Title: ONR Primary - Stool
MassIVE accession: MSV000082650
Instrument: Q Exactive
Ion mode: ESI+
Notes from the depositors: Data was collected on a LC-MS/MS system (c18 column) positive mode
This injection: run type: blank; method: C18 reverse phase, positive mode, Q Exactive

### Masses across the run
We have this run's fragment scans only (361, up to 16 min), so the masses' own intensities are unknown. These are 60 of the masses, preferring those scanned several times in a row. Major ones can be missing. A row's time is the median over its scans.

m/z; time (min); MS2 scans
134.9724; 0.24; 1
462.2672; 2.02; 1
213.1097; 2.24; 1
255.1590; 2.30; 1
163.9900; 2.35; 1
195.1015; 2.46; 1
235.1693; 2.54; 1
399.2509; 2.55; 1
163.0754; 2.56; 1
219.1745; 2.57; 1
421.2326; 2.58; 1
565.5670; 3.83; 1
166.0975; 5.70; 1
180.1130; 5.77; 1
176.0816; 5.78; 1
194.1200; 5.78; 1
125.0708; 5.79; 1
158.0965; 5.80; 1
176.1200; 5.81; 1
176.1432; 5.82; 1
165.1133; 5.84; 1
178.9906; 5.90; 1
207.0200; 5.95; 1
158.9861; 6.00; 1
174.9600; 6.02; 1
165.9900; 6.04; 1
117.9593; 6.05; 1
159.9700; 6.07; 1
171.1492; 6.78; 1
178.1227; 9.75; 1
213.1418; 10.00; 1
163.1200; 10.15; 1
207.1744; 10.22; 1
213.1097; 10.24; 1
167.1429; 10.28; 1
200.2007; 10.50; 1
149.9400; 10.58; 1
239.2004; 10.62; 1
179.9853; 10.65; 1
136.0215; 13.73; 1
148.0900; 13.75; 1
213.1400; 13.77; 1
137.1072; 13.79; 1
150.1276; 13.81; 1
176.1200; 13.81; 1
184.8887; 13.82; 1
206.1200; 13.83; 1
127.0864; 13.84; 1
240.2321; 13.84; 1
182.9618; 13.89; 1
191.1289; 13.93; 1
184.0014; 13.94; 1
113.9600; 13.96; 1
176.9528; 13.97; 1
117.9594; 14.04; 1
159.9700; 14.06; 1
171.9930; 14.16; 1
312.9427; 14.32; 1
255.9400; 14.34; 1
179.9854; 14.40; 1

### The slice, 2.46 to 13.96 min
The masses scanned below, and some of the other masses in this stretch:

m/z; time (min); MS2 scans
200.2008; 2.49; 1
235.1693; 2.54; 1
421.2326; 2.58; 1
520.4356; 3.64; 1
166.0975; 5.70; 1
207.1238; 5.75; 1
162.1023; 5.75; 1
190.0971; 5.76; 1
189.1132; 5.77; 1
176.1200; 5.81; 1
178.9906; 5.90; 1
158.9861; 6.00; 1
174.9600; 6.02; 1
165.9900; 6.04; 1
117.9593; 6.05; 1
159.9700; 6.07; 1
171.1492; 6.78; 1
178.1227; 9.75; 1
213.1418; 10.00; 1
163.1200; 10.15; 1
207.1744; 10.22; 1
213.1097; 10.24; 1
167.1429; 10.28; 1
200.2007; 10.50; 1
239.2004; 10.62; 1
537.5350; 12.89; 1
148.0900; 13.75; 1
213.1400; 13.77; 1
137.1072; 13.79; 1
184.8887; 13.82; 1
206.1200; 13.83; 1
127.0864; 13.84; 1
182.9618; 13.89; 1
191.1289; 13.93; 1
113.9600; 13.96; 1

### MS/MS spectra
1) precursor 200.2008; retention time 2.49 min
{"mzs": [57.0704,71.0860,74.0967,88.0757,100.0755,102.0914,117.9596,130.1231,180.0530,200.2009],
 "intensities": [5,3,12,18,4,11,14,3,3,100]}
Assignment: Likely formula C12H25NO ([M+H]+, ion C12H26NO+). Confidence 0.96. Likely class: Fatty Acyls.
Structure candidates for C12H25NO [M+H]+, most likely first:
N,N-diethyloctanamide, CCCCCCCC(=O)N(CC)CC 9%
Dodecanamide, CCCCCCCCCCCC(N)=O 7%
something else 84%
Peaks:
200.2009 precursor
130.1231 C7H16NO+
102.0914 C5H12NO+
100.0755 C5H10NO+
88.0757 C4H10NO+
74.0967 C4H12N+
71.0860 C5H11+
57.0704 C4H9+

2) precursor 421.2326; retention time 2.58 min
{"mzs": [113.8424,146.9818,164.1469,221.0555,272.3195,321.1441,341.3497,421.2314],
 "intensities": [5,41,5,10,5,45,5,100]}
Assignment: Likely formula C18H39O7P ([M+Na]+, ion C18H39NaO7P+). Confidence 0.97. Likely class: Organic phosphoric acids and derivatives.
Peaks:
421.2314 precursor
321.1441 C12H27NaO6P+
221.0555 C6H15NaO5P+
146.9818 C2H5NaO4P+

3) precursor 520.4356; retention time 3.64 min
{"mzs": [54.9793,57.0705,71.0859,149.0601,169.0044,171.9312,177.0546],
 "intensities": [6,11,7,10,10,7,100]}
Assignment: Likely formula C32H54O4 ([M+NH4]+, ion C32H58NO4+). Confidence 0.98.
Peaks:
177.0546 C10H9O3+
149.0601 C9H9O2+
71.0859 C5H11+
57.0705 C4H9+

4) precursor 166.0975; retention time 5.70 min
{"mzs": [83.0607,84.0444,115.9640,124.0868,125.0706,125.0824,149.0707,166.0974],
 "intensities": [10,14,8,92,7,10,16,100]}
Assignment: Composition C8H12N3O+; not identified further. Confidence 0.96.
Peaks:
166.0974 precursor
149.0707 C8H9N2O+
125.0706 C6H9N2O+
124.0868 C6H10N3+
84.0444 C4H6NO+
83.0607 C4H7N2+

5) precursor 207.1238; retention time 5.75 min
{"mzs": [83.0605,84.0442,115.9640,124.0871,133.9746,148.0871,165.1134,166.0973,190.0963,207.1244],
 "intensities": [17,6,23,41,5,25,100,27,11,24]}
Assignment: Likely formula C10H14N4O ([M+H]+, ion C10H15N4O+). Confidence 0.80.
Peaks:
207.1244 precursor
166.0973 C8H12N3O+
165.1134 C8H13N4+
148.0871 C8H10N3+
124.0871 C6H10N3+
84.0442 C4H6NO+
83.0605 C4H7N2+

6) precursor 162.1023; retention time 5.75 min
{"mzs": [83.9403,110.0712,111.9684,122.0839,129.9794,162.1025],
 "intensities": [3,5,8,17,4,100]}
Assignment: Likely formula C9H11N3 ([M+H]+, ion C9H12N3+). Confidence 0.91.
Peaks:
162.1025 precursor
122.0839 C7H10N2+•
110.0712 C5H8N3+

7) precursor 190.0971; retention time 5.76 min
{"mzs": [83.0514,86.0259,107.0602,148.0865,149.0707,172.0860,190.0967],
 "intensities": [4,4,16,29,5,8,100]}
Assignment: Comes out with scan 5, and the two masses fit one molecule, C10H14N4O, as [M+H]+ there and [M+H-NH3]+ here. So this ion is probably C10H12N3O+.
Peaks:
190.0967 precursor
172.0860 C10H10N3+
149.0707 C8H9N2O+
148.0865 C8H10N3+
107.0602 C6H7N2+

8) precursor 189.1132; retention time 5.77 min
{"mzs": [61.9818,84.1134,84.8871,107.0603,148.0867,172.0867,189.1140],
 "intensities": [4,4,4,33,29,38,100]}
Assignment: Composition C10H13N4+; not identified further. Confidence 0.99.
Peaks:
189.1140 precursor
172.0867 C10H10N3+
148.0867 C8H10N3+
107.0603 C6H7N2+

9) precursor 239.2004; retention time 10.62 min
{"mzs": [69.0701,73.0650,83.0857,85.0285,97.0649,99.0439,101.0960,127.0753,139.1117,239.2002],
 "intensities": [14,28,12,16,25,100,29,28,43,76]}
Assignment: Composition C15H27O2+; not identified further. Confidence 1.00.
Peaks:
239.2002 precursor
139.1117 C9H15O+
127.0753 C7H11O2+
101.0960 C6H13O+
99.0439 C5H7O2+
97.0649 C6H9O+
85.0285 C4H5O2+
83.0857 C6H11+
73.0650 C4H9O+
69.0701 C5H9+

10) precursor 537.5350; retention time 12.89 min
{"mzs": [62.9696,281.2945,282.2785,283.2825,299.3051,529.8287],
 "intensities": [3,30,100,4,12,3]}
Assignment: Likely formula C34H68N2O2 ([M+H]+, ion C34H69N2O2+). Confidence 1.00. Likely class: Fatty Acyls.
Structure candidates for C34H68N2O2 [M+H]+, most likely first:
N-[2-(hexadecanoylamino)ethyl]hexadecanamide, CCCCCCCCCCCCCCCC(=O)NCCNC(=O)CCCCCCCCCCCCCCC 54%
something else 46%
Peaks:
299.3051 C18H39N2O+
282.2785 C18H36NO+
281.2945 C18H37N2+

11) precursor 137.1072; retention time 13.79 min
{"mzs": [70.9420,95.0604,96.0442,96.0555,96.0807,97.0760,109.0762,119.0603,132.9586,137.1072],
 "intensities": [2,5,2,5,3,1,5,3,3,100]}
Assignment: Composition C8H13N2+; not identified further. Confidence 0.90.
Peaks:
137.1072 precursor
109.0762 C6H9N2+
97.0760 C5H9N2+
96.0807 C6H10N+
95.0604 C5H7N2+

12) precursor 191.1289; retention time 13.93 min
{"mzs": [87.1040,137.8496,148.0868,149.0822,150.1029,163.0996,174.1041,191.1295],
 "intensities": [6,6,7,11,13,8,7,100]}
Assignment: Composition C10H15N4+; not identified further. Confidence 0.98.
Peaks:
191.1295 precursor
150.1029 C8H12N3+
149.0822 C7H9N4+
148.0868 C8H10N3+

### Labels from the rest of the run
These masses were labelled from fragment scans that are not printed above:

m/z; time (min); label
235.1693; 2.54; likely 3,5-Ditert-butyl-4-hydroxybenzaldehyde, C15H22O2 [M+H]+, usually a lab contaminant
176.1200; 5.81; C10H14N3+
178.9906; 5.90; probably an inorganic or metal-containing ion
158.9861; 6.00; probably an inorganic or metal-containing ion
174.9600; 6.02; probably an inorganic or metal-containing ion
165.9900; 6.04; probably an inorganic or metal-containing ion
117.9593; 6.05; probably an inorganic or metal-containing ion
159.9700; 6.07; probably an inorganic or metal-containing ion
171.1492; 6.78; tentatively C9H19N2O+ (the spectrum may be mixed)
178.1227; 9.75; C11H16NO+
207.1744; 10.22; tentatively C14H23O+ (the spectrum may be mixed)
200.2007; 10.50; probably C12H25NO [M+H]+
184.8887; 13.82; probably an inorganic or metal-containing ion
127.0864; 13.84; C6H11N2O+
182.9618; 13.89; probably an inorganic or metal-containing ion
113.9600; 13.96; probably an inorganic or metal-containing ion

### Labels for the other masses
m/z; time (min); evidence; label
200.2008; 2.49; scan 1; probably C12H25NO [M+H]+
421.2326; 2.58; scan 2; probably C18H39O7P [M+Na]+
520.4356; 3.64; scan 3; probably C32H54O4 [M+NH4]+
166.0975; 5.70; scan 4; C8H12N3O+
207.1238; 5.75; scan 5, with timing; probably [M+NH4]+ of the molecule that gives 190.0971 (C10H11N3O)
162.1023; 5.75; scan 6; probably C9H11N3 [M+H]+
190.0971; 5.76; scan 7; probably C10H11N3O [M+H]+
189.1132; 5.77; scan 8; C10H13N4+
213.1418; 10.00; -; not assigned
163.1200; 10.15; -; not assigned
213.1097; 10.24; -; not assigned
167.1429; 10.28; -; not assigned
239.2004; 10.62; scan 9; C15H27O2+
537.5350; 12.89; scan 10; probably C34H68N2O2 [M+H]+
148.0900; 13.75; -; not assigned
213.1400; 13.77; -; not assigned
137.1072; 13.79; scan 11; C8H13N2+
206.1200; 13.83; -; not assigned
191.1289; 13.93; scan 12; C10H15N4+

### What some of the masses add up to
- At 5.76 min, 2 masses probably come from one molecule, C10H11N3O: 190.0971 [M+H]+ and 207.1238 [M+NH4]+.